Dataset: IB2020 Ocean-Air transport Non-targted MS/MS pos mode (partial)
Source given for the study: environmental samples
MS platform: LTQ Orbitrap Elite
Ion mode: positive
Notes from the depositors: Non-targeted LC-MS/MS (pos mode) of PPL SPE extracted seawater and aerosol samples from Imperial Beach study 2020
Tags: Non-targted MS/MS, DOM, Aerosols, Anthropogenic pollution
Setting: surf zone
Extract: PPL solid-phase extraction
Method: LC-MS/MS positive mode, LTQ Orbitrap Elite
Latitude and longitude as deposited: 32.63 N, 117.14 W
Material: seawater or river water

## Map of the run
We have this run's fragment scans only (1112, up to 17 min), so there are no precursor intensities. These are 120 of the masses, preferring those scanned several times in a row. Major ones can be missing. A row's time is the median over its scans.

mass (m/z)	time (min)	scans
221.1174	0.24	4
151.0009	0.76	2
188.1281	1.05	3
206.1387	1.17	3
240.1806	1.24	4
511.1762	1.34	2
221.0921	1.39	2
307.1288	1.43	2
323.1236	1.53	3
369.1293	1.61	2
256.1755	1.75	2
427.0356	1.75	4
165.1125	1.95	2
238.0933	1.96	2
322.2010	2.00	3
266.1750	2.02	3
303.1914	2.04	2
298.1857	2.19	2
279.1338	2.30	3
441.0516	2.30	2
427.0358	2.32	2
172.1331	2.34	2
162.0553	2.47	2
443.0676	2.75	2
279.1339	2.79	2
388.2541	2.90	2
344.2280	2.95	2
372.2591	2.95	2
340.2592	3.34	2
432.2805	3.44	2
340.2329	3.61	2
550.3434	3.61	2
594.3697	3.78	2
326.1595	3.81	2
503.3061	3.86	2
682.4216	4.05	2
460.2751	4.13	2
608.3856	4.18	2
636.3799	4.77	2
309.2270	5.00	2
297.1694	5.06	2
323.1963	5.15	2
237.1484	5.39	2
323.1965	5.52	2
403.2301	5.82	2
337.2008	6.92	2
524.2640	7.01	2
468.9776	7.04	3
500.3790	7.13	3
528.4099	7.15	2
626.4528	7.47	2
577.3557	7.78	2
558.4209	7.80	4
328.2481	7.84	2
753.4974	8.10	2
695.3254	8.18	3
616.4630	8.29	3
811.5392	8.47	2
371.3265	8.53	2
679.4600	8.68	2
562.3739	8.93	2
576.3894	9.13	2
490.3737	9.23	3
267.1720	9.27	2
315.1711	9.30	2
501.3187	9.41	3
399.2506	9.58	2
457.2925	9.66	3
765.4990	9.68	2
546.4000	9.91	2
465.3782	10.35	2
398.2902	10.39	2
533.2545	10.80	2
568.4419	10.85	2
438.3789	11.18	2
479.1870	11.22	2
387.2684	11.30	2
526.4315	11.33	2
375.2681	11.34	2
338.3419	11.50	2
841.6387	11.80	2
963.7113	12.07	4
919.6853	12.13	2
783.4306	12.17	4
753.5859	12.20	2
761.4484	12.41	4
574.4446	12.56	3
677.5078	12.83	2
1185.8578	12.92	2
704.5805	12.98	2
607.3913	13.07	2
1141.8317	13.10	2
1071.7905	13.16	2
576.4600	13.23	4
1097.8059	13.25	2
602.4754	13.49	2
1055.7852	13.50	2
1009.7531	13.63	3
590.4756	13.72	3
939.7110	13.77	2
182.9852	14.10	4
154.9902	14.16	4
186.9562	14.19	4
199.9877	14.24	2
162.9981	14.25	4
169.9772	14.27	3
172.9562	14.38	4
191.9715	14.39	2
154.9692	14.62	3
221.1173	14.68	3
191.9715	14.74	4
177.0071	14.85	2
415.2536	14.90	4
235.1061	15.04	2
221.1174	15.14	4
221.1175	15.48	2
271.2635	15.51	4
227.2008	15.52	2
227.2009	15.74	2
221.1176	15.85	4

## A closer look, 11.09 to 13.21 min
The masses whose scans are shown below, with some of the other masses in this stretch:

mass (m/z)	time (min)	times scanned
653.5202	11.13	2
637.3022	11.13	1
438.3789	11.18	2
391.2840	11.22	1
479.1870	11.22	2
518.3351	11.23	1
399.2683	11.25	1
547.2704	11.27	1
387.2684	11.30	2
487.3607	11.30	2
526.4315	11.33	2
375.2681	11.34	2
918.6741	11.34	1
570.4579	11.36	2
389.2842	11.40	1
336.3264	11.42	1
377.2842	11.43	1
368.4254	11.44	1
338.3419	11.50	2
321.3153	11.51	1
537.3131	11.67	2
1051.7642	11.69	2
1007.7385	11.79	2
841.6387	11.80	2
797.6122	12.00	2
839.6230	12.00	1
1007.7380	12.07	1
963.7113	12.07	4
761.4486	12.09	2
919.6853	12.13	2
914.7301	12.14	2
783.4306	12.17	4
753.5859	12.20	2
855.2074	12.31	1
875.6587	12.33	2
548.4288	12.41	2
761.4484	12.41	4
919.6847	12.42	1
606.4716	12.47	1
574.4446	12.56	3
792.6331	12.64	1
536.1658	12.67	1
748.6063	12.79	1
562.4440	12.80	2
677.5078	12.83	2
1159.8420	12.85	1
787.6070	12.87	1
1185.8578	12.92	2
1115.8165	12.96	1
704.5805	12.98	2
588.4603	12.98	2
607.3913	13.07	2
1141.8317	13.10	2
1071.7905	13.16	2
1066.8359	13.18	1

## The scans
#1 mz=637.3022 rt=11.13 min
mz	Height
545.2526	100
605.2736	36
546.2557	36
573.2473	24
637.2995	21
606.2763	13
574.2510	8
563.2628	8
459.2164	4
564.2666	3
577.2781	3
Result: C37H41N4O6+; most likely C37H40N4O6 as [M+H]+. No structure assigned. Estimated probability 0.99. Likely class: Tetrapyrroles and derivatives.
Possible structures for C37H40N4O6 [M+H]+ (probability): C=Cc1c(C)c2cc3[nH]c(cc4nc(c(CC(=O)OC)c5nc(cc1[nH]2)C(C)=C5C(=O)OC)C(CCC(=O)OC)C4C)c(C)c3C=C: 0.33; C=Cc1cc2cc3[nH]c(cc4nc(cc5nc(cc1[nH]2)C(C)=C5CCC(=O)OC)C(CCC(=O)OC)=C4C)c(C)c3CCC(=O)OC: 0.03; something else: 0.64
Fragment ions: 637.2995 = precursor; 605.2736 = C36H37N4O5+ (CH4O lost); 573.2473 = C35H33N4O4+; 563.2628 = C34H35N4O4+ (C3H6O2 lost); 545.2526 = C34H33N4O3+ (C3H8O3 lost); 459.2164 = C30H27N4O+

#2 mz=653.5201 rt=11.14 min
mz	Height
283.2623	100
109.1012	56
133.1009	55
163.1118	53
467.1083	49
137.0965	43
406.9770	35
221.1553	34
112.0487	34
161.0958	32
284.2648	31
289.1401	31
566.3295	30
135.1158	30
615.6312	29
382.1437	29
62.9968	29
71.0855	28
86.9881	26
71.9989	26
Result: Best ion formula, uncertain: C35H73O10+. This scan alone may not settle the call.

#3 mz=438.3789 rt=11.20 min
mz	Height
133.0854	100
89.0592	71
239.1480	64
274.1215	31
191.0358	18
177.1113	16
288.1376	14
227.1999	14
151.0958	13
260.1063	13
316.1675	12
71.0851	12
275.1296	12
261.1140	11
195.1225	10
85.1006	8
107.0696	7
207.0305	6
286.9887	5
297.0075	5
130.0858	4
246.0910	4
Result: Best ion formula, uncertain: C23H52NO6+. Estimated probability 0.58.
Fragment ions: 239.1480 = C10H23O6+; 227.1999 = C14H27O2+; 195.1225 = C8H19O5+; 151.0958 = C6H15O4+; 107.0696 = C4H11O3+; 85.1006 = C6H13+; 71.0851 = C5H11+

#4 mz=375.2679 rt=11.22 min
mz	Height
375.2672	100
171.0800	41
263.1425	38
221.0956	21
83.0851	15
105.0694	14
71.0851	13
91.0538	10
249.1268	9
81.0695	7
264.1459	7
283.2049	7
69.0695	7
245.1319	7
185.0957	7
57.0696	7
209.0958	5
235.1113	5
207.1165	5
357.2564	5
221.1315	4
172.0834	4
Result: Best ion formula, uncertain: C27H35O+. Estimated probability 0.76.
Fragment ions: 375.2672 = precursor; 357.2564 = C27H33+ (H2O lost); 283.2049 = C20H27O+ (C7H8 lost); 263.1425 = C19H19O+; 249.1268 = C18H17O+; 245.1319 = C19H17+; 235.1113 = C17H15O+; 221.1315 = C17H17+; 221.0956 = C16H13O+; 209.0958 = C15H13O+; 207.1165 = C16H15+; 185.0957 = C13H13O+; 171.0800 = C12H11O+; 105.0694 = C8H9+; 91.0538 = C7H7+; 83.0851 = C6H11+; 81.0695 = C6H9+; 71.0851 = C5H11+; 69.0695 = C5H9+; 57.0696 = C4H9+

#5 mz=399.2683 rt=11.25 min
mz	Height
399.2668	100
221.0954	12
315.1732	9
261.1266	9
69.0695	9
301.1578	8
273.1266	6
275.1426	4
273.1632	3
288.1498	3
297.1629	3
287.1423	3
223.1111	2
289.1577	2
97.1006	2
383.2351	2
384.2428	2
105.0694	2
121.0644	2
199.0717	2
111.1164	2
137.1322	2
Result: Level 4: C29H35O+.
Fragment ions: 399.2668 = precursor; 384.2428 = C28H32O+•; 383.2351 = C28H31O+ (CH4 lost); 315.1732 = C23H23O+ (C6H12 lost); 301.1578 = C22H21O+ (C7H14 lost); 297.1629 = C23H21+; 289.1577 = C21H21O+; 288.1498 = C21H20O+•; 287.1423 = C21H19O+; 275.1426 = C20H19O+; 273.1632 = C21H21+; 273.1266 = C20H17O+; 261.1266 = C19H17O+; 223.1111 = C16H15O+; 221.0954 = C16H13O+; 137.1322 = C10H17+; 121.0644 = C8H9O+; 111.1164 = C8H15+; 105.0694 = C8H9+; 97.1006 = C7H13+; 69.0695 = C5H9+

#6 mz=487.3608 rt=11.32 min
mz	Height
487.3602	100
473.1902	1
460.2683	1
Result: Ion formula C25H52NaO7+; adduct and structure open. This ion alone may not settle the call.

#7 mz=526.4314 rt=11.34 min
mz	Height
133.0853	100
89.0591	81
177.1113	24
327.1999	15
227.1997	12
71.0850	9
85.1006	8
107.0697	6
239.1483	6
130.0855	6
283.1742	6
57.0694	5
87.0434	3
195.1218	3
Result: C27H60NO8+; most likely C27H56O8 as [M+NH4]+. No structure assigned. Estimated probability 0.97.
Possible structures for C27H56O8 [M+NH4]+ (probability): CCCCCCCCCCCCCOCCOCCOCCOCCOCCOCCOCCO: 0.19; CCCCCCCCCCCC(C)OCCOCCOCCOCCOCCOCCOCCO (in silico): 0.10; something else: 0.71
Fragment ions: 327.1999 = C14H31O8+; 283.1742 = C12H27O7+; 239.1483 = C10H23O6+; 227.1997 = C14H27O2+; 107.0697 = C4H11O3+; 85.1006 = C6H13+; 71.0850 = C5H11+; 57.0694 = C4H9+

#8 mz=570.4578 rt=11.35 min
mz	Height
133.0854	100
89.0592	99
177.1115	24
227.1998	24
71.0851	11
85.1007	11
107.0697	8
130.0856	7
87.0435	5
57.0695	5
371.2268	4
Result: C29H64NO9+; most likely C29H60O9 as [M+NH4]+. No structure assigned. Estimated probability 0.93.
Possible structures for C29H60O9 [M+NH4]+ (probability): CCCCCCCCCCCC(C)OCCOCCOCCOCCOCCOCCOCCOCCO: 0.26; CCCCCCCCCCCCCOCCOCCOCCOCCOCCOCCOCCOCCO: 0.14; CCCCCCCCCCC(CC)OCCOCCOCCOCCOCCOCCOCCOCCO (in silico): 0.04; CCCCCCC(CCCCCC)OCCOCCOCCOCCOCCOCCOCCOCCO (in silico): 0.03; something else: 0.53
Fragment ions: 227.1998 = C14H27O2+; 177.1115 = C8H17O4+; 133.0854 = C6H13O3+; 107.0697 = C4H11O3+; 89.0592 = C4H9O2+; 87.0435 = C4H7O2+; 85.1007 = C6H13+; 71.0851 = C5H11+; 57.0695 = C4H9+

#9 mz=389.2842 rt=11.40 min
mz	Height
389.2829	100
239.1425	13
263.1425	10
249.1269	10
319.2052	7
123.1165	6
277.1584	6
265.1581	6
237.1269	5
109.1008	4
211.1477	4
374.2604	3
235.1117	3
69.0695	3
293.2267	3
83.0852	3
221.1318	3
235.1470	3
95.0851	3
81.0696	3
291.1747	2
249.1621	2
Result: Best ion formula, uncertain: C28H37O+. Estimated probability 0.82.
Possible structures for C28H36O [M+H]+ (probability): CC(C)C(C)C=CC(C)C1CC=C2C3=C(CCC21C)C1(C)C=CC(=O)C=C1C=C3 (in silico): 0.10; something else: 0.90
Fragment ions: 389.2829 = precursor; 319.2052 = C23H27O+ (C5H10 lost); 277.1584 = C20H21O+; 265.1581 = C19H21O+; 263.1425 = C19H19O+; 249.1621 = C19H21+; 249.1269 = C18H17O+; 239.1425 = C17H19O+; 237.1269 = C17H17O+; 235.1470 = C18H19+; 235.1117 = C17H15O+; 221.1318 = C17H17+; 211.1477 = C16H19+; 123.1165 = C9H15+; 109.1008 = C8H13+; 95.0851 = C7H11+; 83.0852 = C6H11+; 81.0696 = C6H9+; 69.0695 = C5H9+

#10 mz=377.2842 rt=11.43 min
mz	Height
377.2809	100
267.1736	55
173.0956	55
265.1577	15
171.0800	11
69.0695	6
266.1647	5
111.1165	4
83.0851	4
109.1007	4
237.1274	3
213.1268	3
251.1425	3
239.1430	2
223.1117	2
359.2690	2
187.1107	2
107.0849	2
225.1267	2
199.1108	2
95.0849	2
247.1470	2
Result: Ion formula C27H37O+; adduct and structure open. Estimated probability 0.99.
Fragment ions: 377.2809 = precursor; 267.1736 = C19H23O+; 265.1577 = C19H21O+; 251.1425 = C18H19O+; 239.1430 = C17H19O+; 237.1274 = C17H17O+; 223.1117 = C16H15O+; 213.1268 = C15H17O+; 173.0956 = C12H13O+; 171.0800 = C12H11O+; 111.1165 = C8H15+; 109.1007 = C8H13+; 83.0851 = C6H11+; 69.0695 = C5H9+

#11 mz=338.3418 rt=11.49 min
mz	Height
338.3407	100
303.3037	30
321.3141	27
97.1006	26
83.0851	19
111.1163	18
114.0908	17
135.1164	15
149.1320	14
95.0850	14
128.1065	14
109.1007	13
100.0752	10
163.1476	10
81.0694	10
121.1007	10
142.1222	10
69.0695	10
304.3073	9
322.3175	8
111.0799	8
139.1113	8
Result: [M+H]+ of FA 22:1 amide, C22H43NO; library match, given at the level the spectrum supports. The chain is known only by its carbons and double bonds.
Fragment ions: 338.3407 = precursor; 321.3141 = C22H41O+ (NH3 lost); 303.3037 = C22H39+ (H2O + NH3 lost); 163.1476 = C12H19+; 149.1320 = C11H17+; 142.1222 = C8H16NO+; 139.1113 = C9H15O+; 135.1164 = C10H15+; 128.1065 = C7H14NO+; 121.1007 = C9H13+; 114.0908 = C6H12NO+; 111.1163 = C8H15+; 111.0799 = C7H11O+; 109.1007 = C8H13+; 100.0752 = C5H10NO+; 97.1006 = C7H13+; 95.0850 = C7H11+; 83.0851 = C6H11+; 81.0694 = C6H9+; 69.0695 = C5H9+

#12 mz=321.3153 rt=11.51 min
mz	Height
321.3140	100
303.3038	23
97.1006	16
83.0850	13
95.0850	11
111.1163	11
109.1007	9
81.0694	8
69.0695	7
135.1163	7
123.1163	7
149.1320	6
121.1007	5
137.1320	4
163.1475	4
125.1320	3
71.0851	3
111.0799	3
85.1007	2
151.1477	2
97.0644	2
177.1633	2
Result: Comes out with scan 11, and the two masses fit one molecule, C22H43NO, as [M+H]+ there and [M+H-NH3]+ here. So this ion is probably C22H41O+.
Fragment ions: 321.3140 = precursor; 303.3038 = C22H39+ (H2O lost); 177.1633 = C13H21+; 163.1475 = C12H19+; 151.1477 = C11H19+; 149.1320 = C11H17+; 137.1320 = C10H17+; 135.1163 = C10H15+; 125.1320 = C9H17+; 123.1163 = C9H15+; 121.1007 = C9H13+; 111.1163 = C8H15+; 111.0799 = C7H11O+; 109.1007 = C8H13+; 97.1006 = C7H13+; 97.0644 = C6H9O+; 95.0850 = C7H11+; 85.1007 = C6H13+; 83.0850 = C6H11+; 81.0694 = C6H9+; 71.0851 = C5H11+; 69.0695 = C5H9+

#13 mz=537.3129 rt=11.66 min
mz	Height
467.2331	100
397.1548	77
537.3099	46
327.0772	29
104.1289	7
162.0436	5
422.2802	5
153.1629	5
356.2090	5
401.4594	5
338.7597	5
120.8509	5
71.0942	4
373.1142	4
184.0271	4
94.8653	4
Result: Best ion formula, uncertain: C33H46O4P+. Estimated probability 0.81. Likely class: Organic phosphoric acids and derivatives.
Possible structures for C33H45O4P [M+H]+ (probability): tris[4-(2-methylbutan-2-yl)phenyl] phosphate, CCC(C)(C)c1ccc(OP(=O)(Oc2ccc(C(C)(C)CC)cc2)Oc2ccc(C(C)(C)CC)cc2)cc1: 0.36; tris[2-(2-methylbutan-2-yl)phenyl] phosphate, CCC(C)(C)c1ccccc1OP(=O)(Oc1ccccc1C(C)(C)CC)Oc1ccccc1C(C)(C)CC: 0.10; tris(2-pentylphenyl) phosphate, CCCCCc1ccccc1OP(=O)(Oc1ccccc1CCCCC)Oc1ccccc1CCCCC: 0.04; tris(4-pentylphenyl) phosphate, CCCCCc1ccc(OP(=O)(Oc2ccc(CCCCC)cc2)Oc2ccc(CCCCC)cc2)cc1: 0.04; something else: 0.46
Fragment ions: 537.3099 = precursor; 467.2331 = C28H36O4P+ (C5H10 lost); 397.1548 = C23H26O4P+; 327.0772 = C18H16O4P+; 153.1629 = C11H21+

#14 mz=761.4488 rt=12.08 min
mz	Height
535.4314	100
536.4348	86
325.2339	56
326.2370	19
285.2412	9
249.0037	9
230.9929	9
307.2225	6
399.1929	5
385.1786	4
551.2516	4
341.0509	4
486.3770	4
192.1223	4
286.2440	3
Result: Tentatively the lipid SQDG 28:0 (C37H70O12S, [M+Na]+). Estimated probability 0.68.
Fragment ions: 535.4314 = C31H60NaO5+; 341.0509 = C9H18NaO10S+; 325.2339 = C17H34NaO4+; 307.2225 = C17H32NaO3+; 285.2412 = C17H33O3+; 249.0037 = C6H10NaO7S+; 230.9929 = C6H8NaO6S+

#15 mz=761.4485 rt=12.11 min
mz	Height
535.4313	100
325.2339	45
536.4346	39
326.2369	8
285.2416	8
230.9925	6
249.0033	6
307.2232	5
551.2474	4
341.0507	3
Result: Tentatively the lipid SQDG 28:0 (C37H70O12S, [M+Na]+). Estimated probability 0.69.
Fragment ions: 535.4313 = C31H60NaO5+; 325.2339 = C17H34NaO4+; 307.2232 = C17H32NaO3+; 285.2416 = C17H33O3+; 249.0033 = C6H10NaO7S+; 230.9925 = C6H8NaO6S+

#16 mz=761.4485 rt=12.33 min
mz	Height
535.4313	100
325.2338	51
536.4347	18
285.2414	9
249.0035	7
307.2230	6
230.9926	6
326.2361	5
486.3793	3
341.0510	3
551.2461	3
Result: Tentatively the lipid SQDG 28:0 (C37H70O12S, [M+Na]+). Estimated probability 0.69.
Fragment ions: 535.4313 = C31H60NaO5+; 325.2338 = C17H34NaO4+; 307.2230 = C17H32NaO3+; 285.2414 = C17H33O3+; 249.0035 = C6H10NaO7S+; 230.9926 = C6H8NaO6S+

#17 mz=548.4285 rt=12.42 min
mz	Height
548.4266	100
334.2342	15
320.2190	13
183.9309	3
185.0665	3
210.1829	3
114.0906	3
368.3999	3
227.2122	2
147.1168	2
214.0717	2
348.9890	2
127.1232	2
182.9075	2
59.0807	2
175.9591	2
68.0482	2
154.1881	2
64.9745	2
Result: C31H59NNaO5+; most likely C31H59NO5 as [M+Na]+. No structure assigned. This scan alone may not settle the call. Estimated probability 0.80.
Possible structures for C31H59NO5 [M+Na]+ (probability): 2-(8-tridecanoyloxyhexadecanoylamino)acetic acid, CCCCCCCCCCCCC(=O)OC(CCCCCCCC)CCCCCCC(=O)NCC(=O)O: 0.06; 2-(8-tetradecanoyloxypentadecanoylamino)acetic acid, CCCCCCCCCCCCCC(=O)OC(CCCCCCC)CCCCCCC(=O)NCC(=O)O: 0.03; CCCCCCCCCCCCCC(CC(=O)NCC(=O)O)OC(=O)CCCCCCCCCCCC (in silico): 0.03; something else: 0.88
Fragment ions: 548.4266 = precursor; 334.2342 = C18H33NNaO3+; 320.2190 = C17H31NNaO3+; 210.1829 = C11H25NNaO+; 147.1168 = C11H15+; 114.0906 = C6H12NO+

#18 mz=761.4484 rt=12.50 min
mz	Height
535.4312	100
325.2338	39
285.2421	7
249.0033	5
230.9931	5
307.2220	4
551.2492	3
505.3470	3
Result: Tentatively the lipid SQDG 28:0 (C37H70O12S, [M+Na]+). Estimated probability 0.68.
Fragment ions: 535.4312 = C31H60NaO5+; 325.2338 = C17H34NaO4+; 285.2421 = C17H33O3+; 249.0033 = C6H10NaO7S+; 230.9931 = C6H8NaO6S+

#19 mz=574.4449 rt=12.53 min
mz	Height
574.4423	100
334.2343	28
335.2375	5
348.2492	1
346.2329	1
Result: C33H61NNaO5+; most likely C33H61NO5 as [M+Na]+. No structure assigned. Estimated probability 0.99.
Possible structures for C33H61NO5 [M+Na]+ (probability): CC(C)CCCCCCCC=CCCC(=O)OC(CCCCCCCCCCC(C)C)CC(=O)NCC(=O)O: 0.24; 2-[8-[(Z)-pentadec-9-enoyl]oxyhexadecanoylamino]acetic acid, CCCCCC=CCCCCCCCC(=O)OC(CCCCCCCC)CCCCCCC(=O)NCC(=O)O: 0.13; something else: 0.63
Fragment ions: 574.4423 = precursor; 348.2492 = C19H35NNaO3+; 334.2343 = C18H33NNaO3+

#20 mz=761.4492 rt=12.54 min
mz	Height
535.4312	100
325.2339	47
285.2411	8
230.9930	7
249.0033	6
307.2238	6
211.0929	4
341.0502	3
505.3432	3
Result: Tentatively the lipid SQDG 28:0 (C37H70O12S, [M+Na]+). Estimated probability 0.67.
Fragment ions: 535.4312 = C31H60NaO5+; 325.2339 = C17H34NaO4+; 307.2238 = C17H32NaO3+; 285.2411 = C17H33O3+; 249.0033 = C6H10NaO7S+; 230.9930 = C6H8NaO6S+; 211.0929 = C9H16NaO4+

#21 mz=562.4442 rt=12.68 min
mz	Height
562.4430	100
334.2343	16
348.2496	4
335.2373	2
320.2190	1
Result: C32H61NNaO5+; most likely C32H61NO5 as [M+Na]+. No structure assigned. Estimated probability 0.99.
Possible structures for C32H61NO5 [M+Na]+ (probability): 2-(8-tetradecanoyloxyhexadecanoylamino)acetic acid, CCCCCCCCCCCCCC(=O)OC(CCCCCCCC)CCCCCCC(=O)NCC(=O)O: 0.14; CC(C)CCCCCCCCCCC(=O)OC(CCCCCCCCCCC(C)C)CC(=O)NCC(=O)O: 0.07; CCCCCCCCCCCCCC(=O)OC(CCCCCCCCCCCCC)CC(=O)NCC(=O)O (in silico): 0.06; something else: 0.73
Fragment ions: 562.4430 = precursor; 348.2496 = C19H35NNaO3+; 334.2343 = C18H33NNaO3+; 320.2190 = C17H31NNaO3+

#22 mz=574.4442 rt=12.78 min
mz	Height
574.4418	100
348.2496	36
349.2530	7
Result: Tentatively CCCCC=CCCCCCCCC(=O)OC(CCCCCCCC)CCCCCCCC(=O)NCC(=O)O or a related isomer (C33H61NO5, [M+Na]+). Estimated probability 0.52.
Possible structures for C33H61NO5 [M+Na]+ (probability): CCCCC=CCCCCCCCC(=O)OC(CCCCCCCC)CCCCCCCC(=O)NCC(=O)O: 0.20; CC(C)CCCCCCC=CCCC(=O)OC(CCCCCCCCCCCC(C)C)CC(=O)NCC(=O)O (in silico): 0.08; something else: 0.72
Fragment ions: 574.4418 = precursor; 348.2496 = C19H35NNaO3+

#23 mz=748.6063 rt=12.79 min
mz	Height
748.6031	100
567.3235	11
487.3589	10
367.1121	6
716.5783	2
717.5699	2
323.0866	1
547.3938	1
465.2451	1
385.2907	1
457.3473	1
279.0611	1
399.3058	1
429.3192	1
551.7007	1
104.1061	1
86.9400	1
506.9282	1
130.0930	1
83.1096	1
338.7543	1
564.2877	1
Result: Losses from the precursor: CH4O to 716.5783. Fragments with one fitting formula: 104.1061 C5H14NO+. No formula scored well. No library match.

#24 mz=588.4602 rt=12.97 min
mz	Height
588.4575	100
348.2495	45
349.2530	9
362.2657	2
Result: C34H63NNaO5+; most likely C34H63NO5 as [M+Na]+. No structure assigned. Estimated probability 0.98. Likely class: Carboxylic acids and derivatives.
Fragment ions: 588.4575 = precursor; 362.2657 = C20H37NNaO3+; 348.2495 = C19H35NNaO3+

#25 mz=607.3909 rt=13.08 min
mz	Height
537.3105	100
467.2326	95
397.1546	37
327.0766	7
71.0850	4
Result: C38H56O4P+; most likely C38H55O4P as [M+H]+. No structure assigned. Estimated probability 0.88.
Possible structures for C38H55O4P [M+H]+ (probability): CCC(C)(C)c1ccc(OP(=O)(Oc2ccccc2)Oc2ccc(C(C)(C)CC)cc2C(C)(C)CC)c(C(C)(C)CC)c1 (in silico): 0.10; CCC(C)(C)c1ccc(OP(=O)(Oc2ccc(C(C)(C)CC)cc2)Oc2ccc(C(C)(C)CC)cc2C(C)(C)CC)cc1 (in silico): 0.06; something else: 0.84
Fragment ions: 537.3105 = C33H46O4P+ (C5H10 lost); 467.2326 = C28H36O4P+; 397.1546 = C23H26O4P+; 327.0766 = C18H16O4P+; 71.0850 = C5H11+

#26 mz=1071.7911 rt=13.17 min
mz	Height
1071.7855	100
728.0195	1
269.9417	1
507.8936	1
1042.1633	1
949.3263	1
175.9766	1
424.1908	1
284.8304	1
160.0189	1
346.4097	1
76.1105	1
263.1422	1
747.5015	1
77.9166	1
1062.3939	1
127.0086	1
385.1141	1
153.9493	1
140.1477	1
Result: Best ion formula, uncertain: C58H112NaO15+. This ion alone may not settle the call.

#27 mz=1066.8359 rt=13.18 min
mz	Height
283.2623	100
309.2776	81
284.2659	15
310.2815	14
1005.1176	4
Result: C58H116NO15+; most likely C58H112O15 as [M+NH4]+. No structure assigned. Estimated probability 0.72.
Possible structures for C58H112O15 [M+NH4]+ (probability): CCCCCCCCC=CCCCCCCCC(=O)OCCOCCOCCOCCOCCOCCOCCOCCOCCOCCOCCOCCOC(=O)CCCCCCCCCCCCCCC (in silico): 0.18; something else: 0.82
Fragment ions: 309.2776 = C20H37O2+; 283.2623 = C18H35O2+

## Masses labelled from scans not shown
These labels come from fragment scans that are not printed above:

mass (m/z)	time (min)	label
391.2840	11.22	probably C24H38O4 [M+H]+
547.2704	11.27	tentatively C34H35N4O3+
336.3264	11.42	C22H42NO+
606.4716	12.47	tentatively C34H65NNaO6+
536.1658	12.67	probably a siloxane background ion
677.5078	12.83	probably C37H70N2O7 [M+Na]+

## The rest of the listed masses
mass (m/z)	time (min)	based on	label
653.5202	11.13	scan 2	tentatively C35H73O10+
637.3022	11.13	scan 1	probably C37H40N4O6 [M+H]+
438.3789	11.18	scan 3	tentatively C23H52NO6+
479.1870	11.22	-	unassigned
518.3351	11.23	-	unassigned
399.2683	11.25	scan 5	C29H35O+
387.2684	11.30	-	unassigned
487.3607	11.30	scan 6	probably C25H52NaO7+
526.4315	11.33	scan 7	probably C27H56O8 [M+NH4]+
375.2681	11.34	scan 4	tentatively C27H35O+
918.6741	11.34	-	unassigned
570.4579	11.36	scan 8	probably C29H60O9 [M+NH4]+
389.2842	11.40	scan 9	tentatively C28H37O+
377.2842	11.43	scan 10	C27H37O+
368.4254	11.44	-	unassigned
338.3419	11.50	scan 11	putatively FA 22:1 amide, C22H43NO [M+H]+, usually a lab contaminant
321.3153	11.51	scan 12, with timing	probably [M+H-NH3]+ of the molecule that gives 338.3419 (putatively FA 22:1 amide), usually a lab contaminant
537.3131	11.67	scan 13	tentatively C33H46O4P+
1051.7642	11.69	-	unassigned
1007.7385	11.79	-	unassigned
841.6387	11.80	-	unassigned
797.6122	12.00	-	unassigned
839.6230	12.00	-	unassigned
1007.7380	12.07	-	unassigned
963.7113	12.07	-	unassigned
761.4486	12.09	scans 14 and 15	tentatively SQDG 28:0, C37H70O12S [M+Na]+
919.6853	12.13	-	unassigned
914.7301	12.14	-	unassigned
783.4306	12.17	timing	probably [M+2Na-H]+ of the molecule that gives 761.4486 (tentatively SQDG 28:0)
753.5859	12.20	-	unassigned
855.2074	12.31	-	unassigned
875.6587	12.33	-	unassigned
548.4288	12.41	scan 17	probably C31H59NO5 [M+Na]+
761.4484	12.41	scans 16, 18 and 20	tentatively SQDG 28:0, C37H70O12S [M+Na]+
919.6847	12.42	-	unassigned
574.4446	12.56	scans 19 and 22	tentatively CCCCC=CCCCCCCCC(=O)OC(CCCCCCCC)CCCCCCCC(=O)NCC(=O)O or an isomer, C33H61NO5 [M+Na]+
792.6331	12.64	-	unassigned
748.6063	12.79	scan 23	unassigned
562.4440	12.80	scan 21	probably C32H61NO5 [M+Na]+
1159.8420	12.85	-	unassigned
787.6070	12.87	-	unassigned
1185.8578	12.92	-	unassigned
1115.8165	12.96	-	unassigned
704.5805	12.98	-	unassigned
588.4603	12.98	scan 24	probably C34H63NO5 [M+Na]+
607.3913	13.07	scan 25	probably C38H55O4P [M+H]+
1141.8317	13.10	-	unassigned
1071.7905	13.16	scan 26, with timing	probably [M+Na]+ of the molecule that gives 1066.8359 (C58H112O15)
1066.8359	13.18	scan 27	probably C58H112O15 [M+NH4]+

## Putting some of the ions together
- At 11.50 min, 2 masses probably come from one molecule, putatively FA 22:1 amide (C22H43NO), usually a lab contaminant: 338.3419 [M+H]+ and 321.3153 [M+H-NH3]+.
- At 12.09 min, 2 masses probably come from one molecule, tentatively SQDG 28:0 (C37H70O12S): 761.4486 [M+Na]+ and 783.4306 [M+2Na-H]+.
- At 13.18 min, 2 masses probably come from one molecule, C58H112O15: 1066.8359 [M+NH4]+ and 1071.7905 [M+Na]+.